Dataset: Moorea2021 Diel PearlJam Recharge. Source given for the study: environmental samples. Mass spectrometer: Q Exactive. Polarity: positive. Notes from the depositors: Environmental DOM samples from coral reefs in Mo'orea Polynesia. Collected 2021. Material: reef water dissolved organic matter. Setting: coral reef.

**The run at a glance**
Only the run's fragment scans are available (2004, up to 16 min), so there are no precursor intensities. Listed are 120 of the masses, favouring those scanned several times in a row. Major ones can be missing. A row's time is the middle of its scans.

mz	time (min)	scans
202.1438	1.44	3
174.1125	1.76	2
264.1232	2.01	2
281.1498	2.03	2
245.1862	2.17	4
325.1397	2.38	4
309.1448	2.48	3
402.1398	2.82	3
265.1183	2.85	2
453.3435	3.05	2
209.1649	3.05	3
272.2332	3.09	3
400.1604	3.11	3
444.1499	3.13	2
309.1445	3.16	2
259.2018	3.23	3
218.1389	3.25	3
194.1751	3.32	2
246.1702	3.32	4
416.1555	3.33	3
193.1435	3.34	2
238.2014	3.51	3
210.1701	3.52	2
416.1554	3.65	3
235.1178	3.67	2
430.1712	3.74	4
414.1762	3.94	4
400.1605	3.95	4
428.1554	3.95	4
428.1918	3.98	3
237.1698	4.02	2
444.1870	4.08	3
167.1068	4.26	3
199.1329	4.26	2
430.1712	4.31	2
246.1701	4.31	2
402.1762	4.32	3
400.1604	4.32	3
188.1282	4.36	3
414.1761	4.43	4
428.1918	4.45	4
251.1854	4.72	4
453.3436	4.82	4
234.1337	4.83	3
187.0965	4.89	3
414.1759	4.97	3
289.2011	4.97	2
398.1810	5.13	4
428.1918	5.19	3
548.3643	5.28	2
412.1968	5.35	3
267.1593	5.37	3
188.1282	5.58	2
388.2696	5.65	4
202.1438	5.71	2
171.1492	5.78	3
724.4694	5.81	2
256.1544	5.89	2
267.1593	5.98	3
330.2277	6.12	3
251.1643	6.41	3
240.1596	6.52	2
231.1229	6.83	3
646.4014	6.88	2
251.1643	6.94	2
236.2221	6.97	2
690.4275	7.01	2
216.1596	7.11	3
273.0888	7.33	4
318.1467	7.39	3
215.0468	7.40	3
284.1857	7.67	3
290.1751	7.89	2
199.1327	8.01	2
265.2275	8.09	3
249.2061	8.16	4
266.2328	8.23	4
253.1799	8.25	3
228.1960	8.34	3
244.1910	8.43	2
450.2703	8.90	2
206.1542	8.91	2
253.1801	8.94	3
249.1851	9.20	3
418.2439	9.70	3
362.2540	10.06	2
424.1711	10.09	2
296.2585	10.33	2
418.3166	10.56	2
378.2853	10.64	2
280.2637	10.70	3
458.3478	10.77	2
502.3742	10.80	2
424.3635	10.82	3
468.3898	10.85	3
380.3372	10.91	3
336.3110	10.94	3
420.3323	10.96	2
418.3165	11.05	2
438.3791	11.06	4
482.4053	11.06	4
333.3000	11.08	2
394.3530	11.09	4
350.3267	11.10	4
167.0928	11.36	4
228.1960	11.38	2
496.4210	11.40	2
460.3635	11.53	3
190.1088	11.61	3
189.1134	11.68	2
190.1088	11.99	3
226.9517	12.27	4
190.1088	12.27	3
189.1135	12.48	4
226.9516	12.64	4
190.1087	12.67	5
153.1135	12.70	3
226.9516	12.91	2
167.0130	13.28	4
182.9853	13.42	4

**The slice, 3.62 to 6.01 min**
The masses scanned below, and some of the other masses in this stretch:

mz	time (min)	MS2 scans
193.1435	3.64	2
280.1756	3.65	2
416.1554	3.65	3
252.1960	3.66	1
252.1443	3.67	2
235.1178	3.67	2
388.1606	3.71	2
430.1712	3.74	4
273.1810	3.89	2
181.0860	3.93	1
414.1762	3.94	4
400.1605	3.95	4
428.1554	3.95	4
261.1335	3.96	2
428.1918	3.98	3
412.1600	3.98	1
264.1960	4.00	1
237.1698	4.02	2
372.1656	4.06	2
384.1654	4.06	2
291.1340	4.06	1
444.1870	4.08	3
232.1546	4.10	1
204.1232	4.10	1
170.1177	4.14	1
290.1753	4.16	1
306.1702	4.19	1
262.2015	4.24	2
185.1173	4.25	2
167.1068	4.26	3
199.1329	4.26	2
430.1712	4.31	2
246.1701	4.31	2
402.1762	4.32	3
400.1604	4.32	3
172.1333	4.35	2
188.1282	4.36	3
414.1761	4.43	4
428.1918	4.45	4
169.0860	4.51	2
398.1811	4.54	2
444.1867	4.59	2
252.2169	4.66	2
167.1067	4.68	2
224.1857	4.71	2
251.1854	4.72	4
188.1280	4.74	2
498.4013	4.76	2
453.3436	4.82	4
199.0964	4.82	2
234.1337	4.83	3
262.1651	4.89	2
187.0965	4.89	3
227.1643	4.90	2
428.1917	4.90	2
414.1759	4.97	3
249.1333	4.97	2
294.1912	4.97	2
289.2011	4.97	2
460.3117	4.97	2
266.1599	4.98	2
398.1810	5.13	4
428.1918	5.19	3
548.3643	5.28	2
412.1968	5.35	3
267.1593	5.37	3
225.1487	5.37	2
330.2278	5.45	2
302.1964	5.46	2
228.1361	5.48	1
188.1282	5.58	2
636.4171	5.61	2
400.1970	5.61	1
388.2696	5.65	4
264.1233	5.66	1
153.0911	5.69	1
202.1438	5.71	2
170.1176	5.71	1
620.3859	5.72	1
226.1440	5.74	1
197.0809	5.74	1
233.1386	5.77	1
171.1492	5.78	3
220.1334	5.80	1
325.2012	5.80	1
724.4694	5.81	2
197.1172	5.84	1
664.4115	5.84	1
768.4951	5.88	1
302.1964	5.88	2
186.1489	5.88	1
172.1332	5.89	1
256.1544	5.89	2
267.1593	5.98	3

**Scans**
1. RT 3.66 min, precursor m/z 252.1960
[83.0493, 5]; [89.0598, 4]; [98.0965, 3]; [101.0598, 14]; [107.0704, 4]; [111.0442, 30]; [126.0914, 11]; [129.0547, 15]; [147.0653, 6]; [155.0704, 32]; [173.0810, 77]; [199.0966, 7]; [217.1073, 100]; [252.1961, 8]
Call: Ion formula probably C15H26NO2+. This spectrum alone may not be enough to confirm it. Much of the strong signal is not assigned to this ion.

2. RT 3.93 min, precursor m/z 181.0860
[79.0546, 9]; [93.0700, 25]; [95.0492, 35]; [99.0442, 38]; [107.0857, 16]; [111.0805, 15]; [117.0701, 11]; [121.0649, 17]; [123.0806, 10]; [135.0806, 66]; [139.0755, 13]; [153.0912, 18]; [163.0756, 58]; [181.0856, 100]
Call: The ion is C10H13O3+. Possibly formed in the source. Confidence 1.00.
Peak assignments: 79.0546 C6H7+ loss of C4H6O3 | 93.0700 C7H9+ loss of C3H4O3 | 95.0492 C6H7O+ loss of C4H6O2 | 99.0442 C5H7O2+ loss of C5H6O | 107.0857 C8H11+ loss of C2H2O3 | 111.0805 C7H11O+ loss of C3H2O2 | 117.0701 C9H9+ loss of CH2O2 + H2O | 121.0649 C8H9O+ loss of C2H4O2 | 123.0806 C8H11O+ loss of C2H2O2 | 135.0806 C9H11O+ loss of CH2O2 | 139.0755 C8H11O2+ loss of C2H2O | 153.0912 C9H13O2+ loss of CO | 163.0756 C10H11O2+ loss of H2O | 181.0856 C10H13O3+ precursor

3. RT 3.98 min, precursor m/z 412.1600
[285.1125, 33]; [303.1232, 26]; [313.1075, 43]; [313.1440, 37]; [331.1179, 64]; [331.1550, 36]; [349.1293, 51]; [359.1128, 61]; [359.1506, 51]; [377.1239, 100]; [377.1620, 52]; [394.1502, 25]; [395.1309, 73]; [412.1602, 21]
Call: The ion is C19H26NO9+. Confidence 0.99.
Peak assignments: 285.1125 C17H17O4+ | 303.1232 C17H19O5+ loss of C2H7NO4 | 313.1075 C18H17O5+ | 331.1179 C18H19O6+ | 349.1293 C18H21O7+ loss of CH5NO2 | 359.1128 C19H19O7+ loss of 2 H2O + NH3 | 377.1239 C19H21O8+ loss of H2O + NH3 | 394.1502 C19H24NO8+ loss of H2O | 412.1602 C19H26NO9+ precursor

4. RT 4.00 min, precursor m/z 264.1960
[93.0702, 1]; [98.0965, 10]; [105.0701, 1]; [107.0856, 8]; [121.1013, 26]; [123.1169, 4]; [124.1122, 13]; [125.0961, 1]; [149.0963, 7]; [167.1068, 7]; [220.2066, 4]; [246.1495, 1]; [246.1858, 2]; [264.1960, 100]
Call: The ion is C16H26NO2+. Confidence 1.00.
Peak assignments: 93.0702 C7H9+ loss of C9H17NO2 | 98.0965 C6H12N+ loss of C10H14O2 | 105.0701 C8H9+ loss of C8H17NO2 | 107.0856 C8H11+ loss of C8H15NO2 | 121.1013 C9H13+ loss of C7H13NO2 | 123.1169 C9H15+ loss of C7H11NO2 | 124.1122 C8H14N+ loss of C8H12O2 | 149.0963 C10H13O+ loss of C6H13NO | 167.1068 C10H15O2+ loss of C6H11N | 220.2066 C15H26N+ loss of CO2 | 246.1858 C16H24NO+ loss of H2O | 264.1960 C16H26NO2+ precursor

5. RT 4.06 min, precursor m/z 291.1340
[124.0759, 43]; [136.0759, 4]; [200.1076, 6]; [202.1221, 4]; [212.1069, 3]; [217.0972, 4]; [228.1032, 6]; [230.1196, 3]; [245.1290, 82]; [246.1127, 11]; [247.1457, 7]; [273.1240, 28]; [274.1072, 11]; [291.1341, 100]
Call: The ion is C15H19N2O4+. Confidence 1.00.
Peak assignments: 124.0759 C7H10NO+ loss of C8H9NO3 | 136.0759 C8H10NO+ loss of C7H9NO3 | 200.1076 C13H14NO+ loss of C2H5NO3 | 202.1221 C13H16NO+ loss of C2H3NO3 | 217.0972 C12H13N2O2+ loss of C3H6O2 | 245.1290 C14H17N2O2+ loss of CH2O2 | 246.1127 C14H16NO3+ loss of CH3NO | 273.1240 C15H17N2O3+ loss of H2O | 274.1072 C15H16NO4+ loss of NH3 | 291.1341 C15H19N2O4+ precursor

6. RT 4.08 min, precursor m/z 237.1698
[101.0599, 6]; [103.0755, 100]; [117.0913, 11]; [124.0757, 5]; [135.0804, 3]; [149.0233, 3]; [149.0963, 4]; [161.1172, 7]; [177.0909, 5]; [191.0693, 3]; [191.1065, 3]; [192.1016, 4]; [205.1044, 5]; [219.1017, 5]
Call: Ion C11H25O5+, likely [M+H]+ of C11H24O5; structure open. Confidence 0.97. Likely class: Organooxygen compounds.
Peak assignments: 101.0599 C5H9O2+ | 103.0755 C5H11O2+ loss of C6H14O3 | 117.0913 C6H13O2+ loss of C5H12O3 | 149.0963 C10H13O+ | 161.1172 C8H17O3+ loss of C3H8O2

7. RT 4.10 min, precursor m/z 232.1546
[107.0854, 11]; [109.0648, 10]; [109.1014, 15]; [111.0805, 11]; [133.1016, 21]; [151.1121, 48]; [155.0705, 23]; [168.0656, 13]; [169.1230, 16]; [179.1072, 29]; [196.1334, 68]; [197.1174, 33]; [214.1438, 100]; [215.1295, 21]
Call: The ion is C11H22NO4+. Confidence 1.00.
Peak assignments: 107.0854 C8H11+ | 109.0648 C7H9O+ | 109.1014 C8H13+ loss of C3H9NO4 | 111.0805 C7H11O+ loss of C4H11NO3 | 133.1016 C10H13+ | 151.1121 C10H15O+ | 155.0705 C8H11O3+ | 169.1230 C10H17O2+ loss of CH5NO2 | 179.1072 C11H15O2+ loss of 2 H2O + NH3 | 196.1334 C11H18NO2+ loss of 2 H2O | 197.1174 C11H17O3+ loss of H2O + NH3 | 214.1438 C11H20NO3+ loss of H2O

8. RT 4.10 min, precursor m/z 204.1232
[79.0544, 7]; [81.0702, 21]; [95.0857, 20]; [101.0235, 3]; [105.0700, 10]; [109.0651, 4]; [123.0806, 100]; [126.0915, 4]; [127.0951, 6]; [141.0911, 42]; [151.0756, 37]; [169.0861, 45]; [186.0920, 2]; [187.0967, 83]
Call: The ion is C9H18NO4+. Confidence 1.00.
Peak assignments: 79.0544 C6H7+ | 81.0702 C6H9+ loss of C3H9NO4 | 95.0857 C7H11+ loss of C2H7NO4 | 105.0700 C8H9+ | 123.0806 C8H11O+ | 141.0911 C8H13O2+ loss of CH5NO2 | 151.0756 C9H11O2+ loss of 2 H2O + NH3 | 169.0861 C9H13O3+ loss of H2O + NH3 | 187.0967 C9H15O4+ loss of NH3

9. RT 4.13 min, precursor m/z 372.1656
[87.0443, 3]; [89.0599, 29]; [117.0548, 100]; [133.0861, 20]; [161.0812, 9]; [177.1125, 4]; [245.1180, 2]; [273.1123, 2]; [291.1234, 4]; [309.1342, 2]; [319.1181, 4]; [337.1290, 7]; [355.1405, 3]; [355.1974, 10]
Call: Ion C17H26NO8+, likely [M+NH4]+ of C17H22O8; structure open. Confidence 0.89.
Peak assignments: 89.0599 C4H9O2+ | 117.0548 C5H9O3+ | 133.0861 C6H13O3+ | 161.0812 C7H13O4+ | 177.1125 C8H17O4+ loss of C9H9NO4 | 337.1290 C17H21O7+ loss of H2O + NH3

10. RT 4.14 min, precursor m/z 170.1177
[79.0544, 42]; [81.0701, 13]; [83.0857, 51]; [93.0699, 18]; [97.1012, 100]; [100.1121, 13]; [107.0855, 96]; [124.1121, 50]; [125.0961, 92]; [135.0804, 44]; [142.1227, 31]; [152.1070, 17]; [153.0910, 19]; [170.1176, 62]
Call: The ion is C9H16NO2+. Confidence 1.00.
Peak assignments: 79.0544 C6H7+ loss of C3H9NO2 | 81.0701 C6H9+ loss of C3H7NO2 | 83.0857 C6H11+ loss of C3H5NO2 | 93.0699 C7H9+ loss of C2H7NO2 | 97.1012 C7H13+ loss of C2H3NO2 | 100.1121 C6H14N+ loss of C3H2O2 | 107.0855 C8H11+ loss of CH5NO2 | 124.1121 C8H14N+ loss of CH2O2 | 125.0961 C8H13O+ loss of CH3NO | 135.0804 C9H11O+ loss of H2O + NH3 | 142.1227 C8H16NO+ loss of CO | 152.1070 C9H14NO+ loss of H2O | 153.0910 C9H13O2+ loss of NH3 | 170.1176 C9H16NO2+ precursor

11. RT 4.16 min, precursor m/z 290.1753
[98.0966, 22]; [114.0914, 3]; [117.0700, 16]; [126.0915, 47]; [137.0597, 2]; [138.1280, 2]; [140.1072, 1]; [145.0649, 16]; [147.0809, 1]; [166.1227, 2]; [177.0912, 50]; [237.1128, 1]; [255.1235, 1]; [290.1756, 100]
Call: The ion is C17H24NO3+. Confidence 0.99.
Peak assignments: 98.0966 C6H12N+ loss of C11H12O3 | 114.0914 C6H12NO+ loss of C11H12O2 | 117.0700 C9H9+ loss of C8H15NO3 | 126.0915 C7H12NO+ loss of C10H12O2 | 145.0649 C10H9O+ loss of C7H15NO2 | 166.1227 C10H16NO+ loss of C7H8O2 | 177.0912 C11H13O2+ loss of C6H11NO | 290.1756 C17H24NO3+ precursor

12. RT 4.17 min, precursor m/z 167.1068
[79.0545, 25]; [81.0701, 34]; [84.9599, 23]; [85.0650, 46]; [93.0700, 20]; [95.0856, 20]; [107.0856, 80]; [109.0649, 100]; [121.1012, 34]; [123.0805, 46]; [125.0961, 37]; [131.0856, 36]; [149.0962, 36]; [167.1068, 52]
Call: The ion is C10H15O2+. Confidence 1.00.
Peak assignments: 79.0545 C6H7+ loss of C4H8O2 | 81.0701 C6H9+ loss of C4H6O2 | 85.0650 C5H9O+ loss of C5H6O | 93.0700 C7H9+ loss of C3H6O2 | 95.0856 C7H11+ loss of C3H4O2 | 107.0856 C8H11+ loss of C2H4O2 | 109.0649 C7H9O+ loss of C3H6O | 121.1012 C9H13+ loss of CH2O2 | 123.0805 C8H11O+ loss of C2H4O | 125.0961 C8H13O+ loss of C2H2O | 131.0856 C10H11+ loss of 2 H2O | 149.0962 C10H13O+ loss of H2O | 167.1068 C10H15O2+ precursor

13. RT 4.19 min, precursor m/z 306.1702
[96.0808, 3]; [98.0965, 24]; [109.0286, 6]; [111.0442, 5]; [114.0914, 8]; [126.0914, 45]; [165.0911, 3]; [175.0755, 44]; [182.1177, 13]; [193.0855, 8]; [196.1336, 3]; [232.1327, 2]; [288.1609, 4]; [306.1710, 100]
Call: The ion is C17H24NO4+. Confidence 0.95.
Peak assignments: 96.0808 C6H10N+ | 98.0965 C6H12N+ | 109.0286 C6H5O2+ loss of C11H19NO2 | 111.0442 C6H7O2+ loss of C11H17NO2 | 114.0914 C6H12NO+ loss of C11H12O3 | 126.0914 C7H12NO+ loss of C10H12O3 | 165.0911 C10H13O2+ loss of C7H11NO2 | 175.0755 C11H11O2+ loss of C6H13NO2 | 182.1177 C10H16NO2+ loss of C7H8O2 | 193.0855 C11H13O3+ loss of C6H11NO | 196.1336 C11H18NO2+ loss of C6H6O2 | 232.1327 C14H18NO2+ loss of C3H6O2 | 306.1710 C17H24NO4+ precursor

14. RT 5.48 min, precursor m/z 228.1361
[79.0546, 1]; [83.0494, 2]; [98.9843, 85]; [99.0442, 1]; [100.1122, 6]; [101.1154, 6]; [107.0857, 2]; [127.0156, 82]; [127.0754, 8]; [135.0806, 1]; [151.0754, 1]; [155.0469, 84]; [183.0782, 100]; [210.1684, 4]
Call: Ion C8H23NO4P+, likely [M+NH4]+ of C8H19O4P; structure open. Confidence 0.97. Likely class: Organic phosphoric acids and derivatives.
Peak assignments: 98.9843 H4O4P+ loss of C8H19N | 127.0156 C2H8O4P+ loss of C6H15N | 155.0469 C4H12O4P+ loss of C4H11N | 183.0782 C6H16O4P+ loss of C2H7N
Ranked candidates for C8H19O4P [M+NH4]+: butyl diethyl phosphate, CCCCOP(=O)(OCC)OCC: 40% | diethyl 2-methylpropyl phosphate, CCOP(=O)(OCC)OCC(C)C: 3% | not listed: 57%

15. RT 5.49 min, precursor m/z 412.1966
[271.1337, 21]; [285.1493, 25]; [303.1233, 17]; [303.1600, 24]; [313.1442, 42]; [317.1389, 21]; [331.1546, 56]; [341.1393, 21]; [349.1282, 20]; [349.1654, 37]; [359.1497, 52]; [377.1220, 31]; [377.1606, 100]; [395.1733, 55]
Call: Ion C20H30NO8+, likely [M+NH4]+ of C20H26O8; structure open. Confidence 0.97.
Peak assignments: 271.1337 C17H19O3+ | 285.1493 C18H21O3+ | 303.1233 C17H19O5+ | 303.1600 C18H23O4+ loss of C2H7NO4 | 313.1442 C19H21O4+ | 317.1389 C18H21O5+ | 331.1546 C19H23O5+ | 341.1393 C20H21O5+ | 349.1282 C18H21O7+ | 349.1654 C19H25O6+ loss of CH5NO2 | 359.1497 C20H23O6+ loss of 2 H2O + NH3 | 377.1606 C20H25O7+ loss of H2O + NH3

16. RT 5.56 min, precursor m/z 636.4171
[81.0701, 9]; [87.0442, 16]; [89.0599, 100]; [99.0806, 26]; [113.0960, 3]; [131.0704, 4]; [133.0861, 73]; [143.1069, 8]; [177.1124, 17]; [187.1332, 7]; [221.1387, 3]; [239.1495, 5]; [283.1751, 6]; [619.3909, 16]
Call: Ion C28H62NO14+, likely [M+NH4]+ of C28H58O14; structure open. Confidence 0.99.
Peak assignments: 81.0701 C6H9+ | 87.0442 C4H7O2+ | 89.0599 C4H9O2+ | 99.0806 C6H11O+ | 131.0704 C6H11O3+ | 133.0861 C6H13O3+ | 143.1069 C8H15O2+ | 177.1124 C8H17O4+ | 187.1332 C10H19O3+ | 239.1495 C10H23O6+ | 283.1751 C12H27O7+ | 619.3909 C28H59O14+ loss of NH3

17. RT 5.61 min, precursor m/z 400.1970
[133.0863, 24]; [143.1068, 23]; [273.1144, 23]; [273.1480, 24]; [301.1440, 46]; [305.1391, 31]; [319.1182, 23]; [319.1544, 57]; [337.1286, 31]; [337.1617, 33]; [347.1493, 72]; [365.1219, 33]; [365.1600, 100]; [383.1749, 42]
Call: Ion C19H30NO8+, likely [M+NH4]+ of C19H26O8; structure open. Confidence 0.96.
Peak assignments: 133.0863 C6H13O3+ | 143.1068 C8H15O2+ | 273.1480 C17H21O3+ | 301.1440 C18H21O4+ | 305.1391 C17H21O5+ | 319.1182 C17H19O6+ | 319.1544 C18H23O5+ | 337.1286 C17H21O7+ | 347.1493 C19H23O6+ loss of 2 H2O + NH3 | 365.1600 C19H25O7+ loss of H2O + NH3

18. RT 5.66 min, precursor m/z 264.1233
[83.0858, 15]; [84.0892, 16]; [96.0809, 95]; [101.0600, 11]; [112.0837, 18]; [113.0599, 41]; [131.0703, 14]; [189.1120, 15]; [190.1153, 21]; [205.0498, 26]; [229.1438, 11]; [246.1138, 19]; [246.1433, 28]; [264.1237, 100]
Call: The ion is C14H18NO4+. Confidence 0.98.
Peak assignments: 83.0858 C6H11+ loss of C8H7NO4 | 96.0809 C6H10N+ loss of C8H8O4 | 101.0600 C5H9O2+ loss of C9H9NO2 | 113.0599 C6H9O2+ loss of C8H9NO2 | 131.0703 C6H11O3+ loss of C8H7NO | 205.0498 C11H9O4+ loss of C3H9N | 264.1237 C14H18NO4+ precursor

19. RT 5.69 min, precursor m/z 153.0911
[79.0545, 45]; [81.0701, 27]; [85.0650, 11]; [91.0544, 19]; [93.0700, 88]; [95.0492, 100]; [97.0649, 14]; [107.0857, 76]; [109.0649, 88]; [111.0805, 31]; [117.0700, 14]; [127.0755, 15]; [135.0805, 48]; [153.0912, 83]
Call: The ion is C9H13O2+. Possibly formed in the source. Confidence 1.00.
Peak assignments: 79.0545 C6H7+ loss of C3H6O2 | 81.0701 C6H9+ loss of C3H4O2 | 85.0650 C5H9O+ loss of C4H4O | 91.0544 C7H7+ loss of C2H6O2 | 93.0700 C7H9+ loss of C2H4O2 | 95.0492 C6H7O+ loss of C3H6O | 97.0649 C6H9O+ loss of C3H4O | 107.0857 C8H11+ loss of CH2O2 | 109.0649 C7H9O+ loss of C2H4O | 111.0805 C7H11O+ loss of C2H2O | 117.0700 C9H9+ loss of 2 H2O | 127.0755 C7H11O2+ loss of C2H2 | 135.0805 C9H11O+ loss of H2O | 153.0912 C9H13O2+ precursor

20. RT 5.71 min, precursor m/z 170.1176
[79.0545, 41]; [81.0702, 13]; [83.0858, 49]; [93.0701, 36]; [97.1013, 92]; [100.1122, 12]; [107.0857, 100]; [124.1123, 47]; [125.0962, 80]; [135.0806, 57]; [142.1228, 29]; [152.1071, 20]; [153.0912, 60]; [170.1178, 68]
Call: The ion is C9H16NO2+. Possibly formed in the source. Confidence 1.00.
Peak assignments: 79.0545 C6H7+ loss of C3H9NO2 | 81.0702 C6H9+ loss of C3H7NO2 | 83.0858 C6H11+ loss of C3H5NO2 | 93.0701 C7H9+ loss of C2H7NO2 | 97.1013 C7H13+ loss of C2H3NO2 | 100.1122 C6H14N+ loss of C3H2O2 | 107.0857 C8H11+ loss of CH5NO2 | 124.1123 C8H14N+ loss of CH2O2 | 125.0962 C8H13O+ loss of CH3NO | 135.0806 C9H11O+ loss of H2O + NH3 | 142.1228 C8H16NO+ loss of CO | 152.1071 C9H14NO+ loss of H2O | 153.0912 C9H13O2+ loss of NH3 | 170.1178 C9H16NO2+ precursor

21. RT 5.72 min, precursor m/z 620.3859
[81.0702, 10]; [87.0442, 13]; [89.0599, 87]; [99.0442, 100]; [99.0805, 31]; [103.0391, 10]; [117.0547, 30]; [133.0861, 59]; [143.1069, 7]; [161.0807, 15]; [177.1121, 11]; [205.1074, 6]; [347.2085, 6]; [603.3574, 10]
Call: Ion C27H58NO14+, likely [M+NH4]+ of C27H54O14; structure open. Confidence 0.95.
Peak assignments: 81.0702 C6H9+ | 87.0442 C4H7O2+ | 89.0599 C4H9O2+ | 99.0442 C5H7O2+ | 99.0805 C6H11O+ | 103.0391 C4H7O3+ | 117.0547 C5H9O3+ | 133.0861 C6H13O3+ | 143.1069 C8H15O2+ | 161.0807 C7H13O4+ | 177.1121 C8H17O4+ | 205.1074 C9H17O5+

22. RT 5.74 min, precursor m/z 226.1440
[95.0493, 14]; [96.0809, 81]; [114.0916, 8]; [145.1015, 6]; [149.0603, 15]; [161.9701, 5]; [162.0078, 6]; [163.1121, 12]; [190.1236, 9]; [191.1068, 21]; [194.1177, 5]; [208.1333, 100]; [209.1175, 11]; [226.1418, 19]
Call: The ion is C12H20NO3+. Confidence 1.00.
Peak assignments: 95.0493 C6H7O+ loss of C6H13NO2 | 96.0809 C6H10N+ loss of C6H10O3 | 114.0916 C6H12NO+ loss of C6H8O2 | 145.1015 C11H13+ | 149.0603 C9H9O2+ | 163.1121 C11H15O+ loss of CH5NO2 | 190.1236 C12H16NO+ loss of 2 H2O | 191.1068 C12H15O2+ loss of H2O + NH3 | 194.1177 C11H16NO2+ loss of CH4O | 208.1333 C12H18NO2+ loss of H2O | 209.1175 C12H17O3+ loss of NH3 | 226.1418 C12H20NO3+ precursor

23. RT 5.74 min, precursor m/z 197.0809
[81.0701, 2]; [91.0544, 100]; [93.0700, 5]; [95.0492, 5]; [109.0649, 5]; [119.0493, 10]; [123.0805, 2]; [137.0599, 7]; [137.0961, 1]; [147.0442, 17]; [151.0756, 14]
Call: Ion C10H13O4+, likely [M+H]+ of C10H12O4; structure open. Confidence 0.81.
Peak assignments: 91.0544 C7H7+ loss of C3H6O4 | 93.0700 C7H9+ loss of C3H4O4 | 95.0492 C6H7O+ loss of C4H6O3 | 109.0649 C7H9O+ loss of C3H4O3 | 119.0493 C8H7O+ loss of C2H6O3 | 137.0599 C8H9O2+ loss of C2H4O2 | 147.0442 C9H7O2+ | 151.0756 C9H11O2+ loss of CH2O2

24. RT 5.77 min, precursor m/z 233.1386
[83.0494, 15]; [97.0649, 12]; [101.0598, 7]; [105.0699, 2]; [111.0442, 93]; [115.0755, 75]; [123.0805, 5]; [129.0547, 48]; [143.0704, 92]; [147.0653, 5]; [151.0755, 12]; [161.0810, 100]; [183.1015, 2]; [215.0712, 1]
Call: Ion C11H21O5+, likely [M+H]+ of C11H20O5; structure open. Confidence 1.00.
Peak assignments: 83.0494 C5H7O+ loss of C6H14O4 | 97.0649 C6H9O+ loss of C5H12O4 | 101.0598 C5H9O2+ loss of C6H12O3 | 111.0442 C6H7O2+ | 115.0755 C6H11O2+ loss of C5H10O3 | 123.0805 C8H11O+ | 129.0547 C6H9O3+ loss of C5H12O2 | 143.0704 C7H11O3+ loss of C4H10O2 | 147.0653 C6H11O4+ loss of C5H10O | 151.0755 C9H11O2+ | 161.0810 C7H13O4+ loss of C4H8O
Ranked candidates for C11H20O5 [M+H]+: 6-O-(4-hydroxybutyl) 1-O-methyl hexanedioate, COC(=O)CCCCC(=O)OCCCCO: 26% | 7-(4-hydroxybutoxy)-7-oxoheptanoic acid, O=C(O)CCCCCC(=O)OCCCCO: 16% | neopentyl glycol adipate, CC(C)(CO)COC(=O)CCCCC(=O)O: 3% | not listed: 55%

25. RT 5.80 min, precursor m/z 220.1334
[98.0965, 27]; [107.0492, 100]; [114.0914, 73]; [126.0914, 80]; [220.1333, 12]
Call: Ion C13H18NO2+, likely [M+H]+ of C13H17NO2; structure open. Confidence 0.97.
Peak assignments: 98.0965 C6H12N+ loss of C7H6O2 | 107.0492 C7H7O+ loss of C6H11NO | 114.0914 C6H12NO+ loss of C7H6O | 126.0914 C7H12NO+ loss of C6H6O | 220.1333 C13H18NO2+ precursor

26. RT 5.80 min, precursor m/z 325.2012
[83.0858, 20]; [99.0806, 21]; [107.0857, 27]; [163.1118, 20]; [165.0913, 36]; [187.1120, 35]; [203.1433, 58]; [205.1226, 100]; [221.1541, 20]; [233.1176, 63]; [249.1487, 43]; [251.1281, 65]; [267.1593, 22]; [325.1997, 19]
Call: The ion is C18H29O5+. Confidence 0.99.
Peak assignments: 83.0858 C6H11+ | 99.0806 C6H11O+ | 107.0857 C8H11+ | 163.1118 C11H15O+ loss of C7H14O4 | 165.0913 C10H13O2+ loss of C8H16O3 | 203.1433 C14H19O+ loss of C4H10O4 | 205.1226 C13H17O2+ loss of C5H12O3 | 221.1541 C14H21O2+ loss of C4H8O3 | 249.1487 C15H21O3+ loss of C3H8O2 | 251.1281 C14H19O4+ loss of C4H10O | 267.1593 C15H23O4+ loss of C3H6O | 325.1997 C18H29O5+ precursor

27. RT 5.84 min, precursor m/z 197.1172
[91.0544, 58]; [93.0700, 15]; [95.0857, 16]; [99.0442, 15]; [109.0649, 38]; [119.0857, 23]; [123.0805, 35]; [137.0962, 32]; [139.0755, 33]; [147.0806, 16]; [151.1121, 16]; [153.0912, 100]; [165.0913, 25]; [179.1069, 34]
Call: The ion is C11H17O3+. Confidence 1.00.
Peak assignments: 91.0544 C7H7+ loss of C4H10O3 | 93.0700 C7H9+ loss of C4H8O3 | 95.0857 C7H11+ loss of C4H6O3 | 99.0442 C5H7O2+ loss of C6H10O | 109.0649 C7H9O+ loss of C4H8O2 | 119.0857 C9H11+ loss of C2H6O3 | 123.0805 C8H11O+ loss of C3H6O2 | 137.0962 C9H13O+ loss of C2H4O2 | 139.0755 C8H11O2+ loss of C3H6O | 147.0806 C10H11O+ | 151.1121 C10H15O+ loss of CH2O2 | 153.0912 C9H13O2+ loss of C2H4O | 165.0913 C10H13O2+ loss of CH4O | 179.1069 C11H15O2+ loss of H2O

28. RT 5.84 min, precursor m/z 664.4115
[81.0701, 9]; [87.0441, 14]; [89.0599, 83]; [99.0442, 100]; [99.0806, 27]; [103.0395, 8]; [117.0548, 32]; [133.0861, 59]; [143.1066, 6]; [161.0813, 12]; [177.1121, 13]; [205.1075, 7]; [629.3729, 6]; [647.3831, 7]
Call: Ion C29H62NO15+, likely [M+NH4]+ of C29H58O15; structure open. Confidence 0.96.
Peak assignments: 81.0701 C6H9+ | 87.0441 C4H7O2+ | 89.0599 C4H9O2+ | 99.0442 C5H7O2+ | 99.0806 C6H11O+ | 103.0395 C4H7O3+ | 117.0548 C5H9O3+ | 133.0861 C6H13O3+ | 143.1066 C8H15O2+ | 161.0813 C7H13O4+ | 177.1121 C8H17O4+ | 205.1075 C9H17O5+

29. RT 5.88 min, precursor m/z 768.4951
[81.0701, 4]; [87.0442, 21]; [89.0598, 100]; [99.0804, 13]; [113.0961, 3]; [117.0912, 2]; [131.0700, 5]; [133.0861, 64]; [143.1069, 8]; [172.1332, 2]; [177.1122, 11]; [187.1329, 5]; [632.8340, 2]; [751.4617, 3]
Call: Ion C34H74NO17+, likely [M+NH4]+ of C34H70O17; structure open. Confidence 0.92. Likely class: Organooxygen compounds.
Peak assignments: 87.0442 C4H7O2+ | 89.0598 C4H9O2+ | 99.0804 C6H11O+ | 131.0700 C6H11O3+ | 133.0861 C6H13O3+ | 143.1069 C8H15O2+ | 177.1122 C8H17O4+ | 187.1329 C10H19O3+
Ranked candidates for C34H70O17 [M+NH4]+: CCC(CO)(COCCOCCOCCOCCOCCOCCOCCO)COCCOCCOCCOCCOCCOCCOCCO (in silico): 7% | CCC(COCCOCCOCCOCCO)(COCCOCCOCCOCCOCCO)COCCOCCOCCOCCOCCO (in silico): 4% | not listed: 89%

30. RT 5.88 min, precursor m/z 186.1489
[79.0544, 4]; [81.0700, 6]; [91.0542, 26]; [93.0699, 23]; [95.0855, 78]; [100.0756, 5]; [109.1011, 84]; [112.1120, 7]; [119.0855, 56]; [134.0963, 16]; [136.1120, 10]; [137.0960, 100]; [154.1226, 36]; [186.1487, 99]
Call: The ion is C10H20NO2+. Confidence 1.00.
Peak assignments: 79.0544 C6H7+ | 81.0700 C6H9+ loss of C4H11NO2 | 91.0542 C7H7+ | 93.0699 C7H9+ | 95.0855 C7H11+ loss of C3H9NO2 | 100.0756 C5H10NO+ loss of C5H10O | 109.1011 C8H13+ loss of C2H7NO2 | 112.1120 C7H14N+ loss of C3H6O2 | 119.0855 C9H11+ | 134.0963 C9H12N+ | 136.1120 C9H14N+ | 137.0960 C9H13O+ | 154.1226 C9H16NO+ loss of CH4O | 186.1487 C10H20NO2+ precursor

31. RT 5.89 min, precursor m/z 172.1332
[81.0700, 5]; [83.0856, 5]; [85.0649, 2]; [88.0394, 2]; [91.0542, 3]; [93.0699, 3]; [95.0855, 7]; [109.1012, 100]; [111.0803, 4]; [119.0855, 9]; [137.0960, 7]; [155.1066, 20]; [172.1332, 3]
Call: Ion C9H18NO2+, likely [M+NH4]+ of C9H14O2; structure open. Confidence 0.83.
Peak assignments: 81.0700 C6H9+ loss of C3H9NO2 | 83.0856 C6H11+ loss of C3H7NO2 | 95.0855 C7H11+ loss of C2H7NO2 | 109.1012 C8H13+ loss of CH5NO2 | 111.0803 C7H11O+ loss of C2H7NO | 119.0855 C9H11+ loss of 2 H2O + NH3 | 137.0960 C9H13O+ loss of H2O + NH3 | 155.1066 C9H15O2+ loss of NH3 | 172.1332 C9H18NO2+ precursor

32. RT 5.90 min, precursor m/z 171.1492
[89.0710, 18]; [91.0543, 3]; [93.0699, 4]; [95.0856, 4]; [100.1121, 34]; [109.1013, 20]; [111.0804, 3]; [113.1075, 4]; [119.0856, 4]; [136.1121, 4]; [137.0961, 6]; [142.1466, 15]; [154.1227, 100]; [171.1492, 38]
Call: Ion C9H19N2O+, likely [M+H]+ of C9H18N2O; structure open. Confidence 0.72.
Peak assignments: 89.0710 C3H9N2O+ loss of C6H10 | 100.1121 C6H14N+ loss of C3H5NO | 109.1013 C8H13+ loss of CH6N2O | 113.1075 C6H13N2+ loss of C3H6O | 154.1227 C9H16NO+ loss of NH3 | 171.1492 C9H19N2O+ precursor
Ranked candidates for C9H18N2O [M+H]+: 2-[1-(aminomethyl)cyclohexyl]acetamide, NCC1(CC(N)=O)CCCCC1: 18% | 7-(3-aminopropyl)azepan-2-one, NCCCC1CCCCC(=O)N1: 3% | not listed: 79%

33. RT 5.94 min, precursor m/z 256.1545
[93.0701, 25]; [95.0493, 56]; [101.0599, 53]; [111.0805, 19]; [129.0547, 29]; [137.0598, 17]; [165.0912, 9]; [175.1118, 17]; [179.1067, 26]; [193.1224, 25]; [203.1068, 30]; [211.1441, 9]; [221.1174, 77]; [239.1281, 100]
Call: Ion C13H22NO4+, likely [M+NH4]+ of C13H18O4; structure open. Confidence 0.96.
Peak assignments: 93.0701 C7H9+ loss of C6H13NO4 | 95.0493 C6H7O+ loss of C7H15NO3 | 101.0599 C5H9O2+ loss of C8H13NO2 | 111.0805 C7H11O+ loss of C6H11NO3 | 129.0547 C6H9O3+ loss of C7H13NO | 137.0598 C8H9O2+ loss of C5H13NO2 | 165.0912 C10H13O2+ loss of C3H9NO2 | 175.1118 C12H15O+ | 179.1067 C11H15O2+ loss of C2H7NO2 | 193.1224 C12H17O2+ loss of CH5NO2 | 203.1068 C13H15O2+ loss of 2 H2O + NH3 | 221.1174 C13H17O3+ loss of H2O + NH3 | 239.1281 C13H19O4+ loss of NH3

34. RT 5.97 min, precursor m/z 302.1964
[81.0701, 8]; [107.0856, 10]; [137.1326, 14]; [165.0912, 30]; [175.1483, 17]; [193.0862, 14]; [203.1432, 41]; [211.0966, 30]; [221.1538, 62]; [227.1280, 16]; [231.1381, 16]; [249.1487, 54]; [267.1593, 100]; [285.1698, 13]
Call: Ion C15H28NO5+, likely [M+NH4]+ of C15H24O5; structure open. Confidence 0.97.
Peak assignments: 81.0701 C6H9+ | 107.0856 C8H11+ loss of C7H17NO5 | 137.1326 C10H17+ loss of C5H11NO5 | 165.0912 C10H13O2+ | 175.1483 C13H19+ | 203.1432 C14H19O+ | 221.1538 C14H21O2+ | 227.1280 C12H19O4+ loss of C3H9NO | 231.1381 C15H19O2+ | 249.1487 C15H21O3+ loss of 2 H2O + NH3 | 267.1593 C15H23O4+ loss of H2O + NH3 | 285.1698 C15H25O5+ loss of NH3

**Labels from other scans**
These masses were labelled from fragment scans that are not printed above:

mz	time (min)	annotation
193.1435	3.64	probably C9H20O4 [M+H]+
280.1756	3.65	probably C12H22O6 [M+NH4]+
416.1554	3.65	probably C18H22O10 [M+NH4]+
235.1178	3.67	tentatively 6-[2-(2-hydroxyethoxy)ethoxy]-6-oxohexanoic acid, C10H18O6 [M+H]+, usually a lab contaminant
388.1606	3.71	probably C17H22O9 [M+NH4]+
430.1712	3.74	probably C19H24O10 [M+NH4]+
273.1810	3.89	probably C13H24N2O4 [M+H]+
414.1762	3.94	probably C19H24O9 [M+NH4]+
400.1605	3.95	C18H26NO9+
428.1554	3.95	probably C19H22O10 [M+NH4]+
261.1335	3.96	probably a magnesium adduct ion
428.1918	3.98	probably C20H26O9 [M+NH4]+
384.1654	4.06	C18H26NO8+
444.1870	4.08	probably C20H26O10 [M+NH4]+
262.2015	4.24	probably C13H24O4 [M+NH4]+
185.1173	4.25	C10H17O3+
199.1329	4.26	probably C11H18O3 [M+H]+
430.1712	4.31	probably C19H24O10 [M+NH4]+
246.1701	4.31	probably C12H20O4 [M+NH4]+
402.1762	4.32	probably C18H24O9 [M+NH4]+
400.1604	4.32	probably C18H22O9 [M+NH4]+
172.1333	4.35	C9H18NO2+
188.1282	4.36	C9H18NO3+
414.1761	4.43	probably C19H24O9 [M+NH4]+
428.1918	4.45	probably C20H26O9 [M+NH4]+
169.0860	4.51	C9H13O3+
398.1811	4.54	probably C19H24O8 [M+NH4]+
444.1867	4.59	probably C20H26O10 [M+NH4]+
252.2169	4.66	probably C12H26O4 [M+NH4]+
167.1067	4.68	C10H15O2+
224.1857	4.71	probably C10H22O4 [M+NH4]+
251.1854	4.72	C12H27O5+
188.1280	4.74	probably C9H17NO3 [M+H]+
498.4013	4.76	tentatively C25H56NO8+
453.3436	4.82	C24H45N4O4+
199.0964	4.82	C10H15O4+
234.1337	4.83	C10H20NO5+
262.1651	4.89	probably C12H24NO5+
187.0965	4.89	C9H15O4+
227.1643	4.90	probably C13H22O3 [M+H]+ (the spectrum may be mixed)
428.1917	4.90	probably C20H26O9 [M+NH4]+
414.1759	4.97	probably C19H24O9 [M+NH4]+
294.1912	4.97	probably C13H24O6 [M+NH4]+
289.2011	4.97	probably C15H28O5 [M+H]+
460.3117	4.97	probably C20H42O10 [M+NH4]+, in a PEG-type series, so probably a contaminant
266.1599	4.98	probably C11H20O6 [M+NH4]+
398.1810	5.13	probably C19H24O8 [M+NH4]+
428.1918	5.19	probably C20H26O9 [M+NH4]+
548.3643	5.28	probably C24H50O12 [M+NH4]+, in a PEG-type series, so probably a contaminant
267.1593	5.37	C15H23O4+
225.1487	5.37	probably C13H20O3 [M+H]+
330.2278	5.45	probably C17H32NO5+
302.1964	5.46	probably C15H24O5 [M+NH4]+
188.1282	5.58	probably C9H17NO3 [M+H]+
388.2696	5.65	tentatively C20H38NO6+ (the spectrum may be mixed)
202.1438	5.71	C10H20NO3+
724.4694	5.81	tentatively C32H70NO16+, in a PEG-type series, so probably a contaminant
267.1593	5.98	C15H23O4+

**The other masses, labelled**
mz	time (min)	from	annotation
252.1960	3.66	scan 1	tentatively C15H26NO2+ (the spectrum may be mixed)
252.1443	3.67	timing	probably [M+NH4]+ of the molecule that gives 235.1178 (C10H18O6), usually a lab contaminant
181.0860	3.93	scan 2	C10H13O3+
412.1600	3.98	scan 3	C19H26NO9+
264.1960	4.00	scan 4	C16H26NO2+
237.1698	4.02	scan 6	probably C11H24O5 [M+H]+
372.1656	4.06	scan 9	probably C17H22O8 [M+NH4]+
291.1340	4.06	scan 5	C15H19N2O4+
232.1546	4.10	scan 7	C11H22NO4+
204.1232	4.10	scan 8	C9H18NO4+
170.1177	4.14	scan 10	C9H16NO2+
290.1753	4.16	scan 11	C17H24NO3+
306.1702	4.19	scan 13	C17H24NO4+
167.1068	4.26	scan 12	C10H15O2+
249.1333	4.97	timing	probably [M+H]+ of the molecule that gives 266.1599 (C11H20O6)
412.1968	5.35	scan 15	probably C20H26O8 [M+NH4]+
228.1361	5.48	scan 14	probably C8H19O4P [M+NH4]+
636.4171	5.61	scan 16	probably C28H58O14 [M+NH4]+, in a PEG-type series, so probably a contaminant
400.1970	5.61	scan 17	probably C19H26O8 [M+NH4]+
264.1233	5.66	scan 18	C14H18NO4+
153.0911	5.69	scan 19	C9H13O2+
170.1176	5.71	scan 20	C9H16NO2+
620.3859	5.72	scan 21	probably C27H54O14 [M+NH4]+
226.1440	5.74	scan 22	C12H20NO3+
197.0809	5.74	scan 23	probably C10H12O4 [M+H]+
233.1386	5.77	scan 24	probably C11H20O5 [M+H]+
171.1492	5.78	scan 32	probably C9H18N2O [M+H]+
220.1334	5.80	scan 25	probably C13H17NO2 [M+H]+
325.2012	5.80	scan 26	C18H29O5+
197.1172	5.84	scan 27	C11H17O3+
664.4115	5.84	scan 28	probably C29H58O15 [M+NH4]+
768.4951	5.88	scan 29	probably C34H70O17 [M+NH4]+, in a PEG-type series, so probably a contaminant
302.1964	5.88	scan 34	probably C15H24O5 [M+NH4]+
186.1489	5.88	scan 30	C10H20NO2+
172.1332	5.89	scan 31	probably C9H14O2 [M+NH4]+
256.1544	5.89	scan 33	probably C13H18O4 [M+NH4]+

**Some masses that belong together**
- At 3.67 min, 2 masses probably come from one molecule, tentatively 6-[2-(2-hydroxyethoxy)ethoxy]-6-oxohexanoic acid (C10H18O6), usually a lab contaminant: 235.1178 [M+H]+ and 252.1443 [M+NH4]+.
- At 4.98 min, 2 masses probably come from one molecule, C11H20O6: 266.1599 [M+NH4]+ and 249.1333 [M+H]+.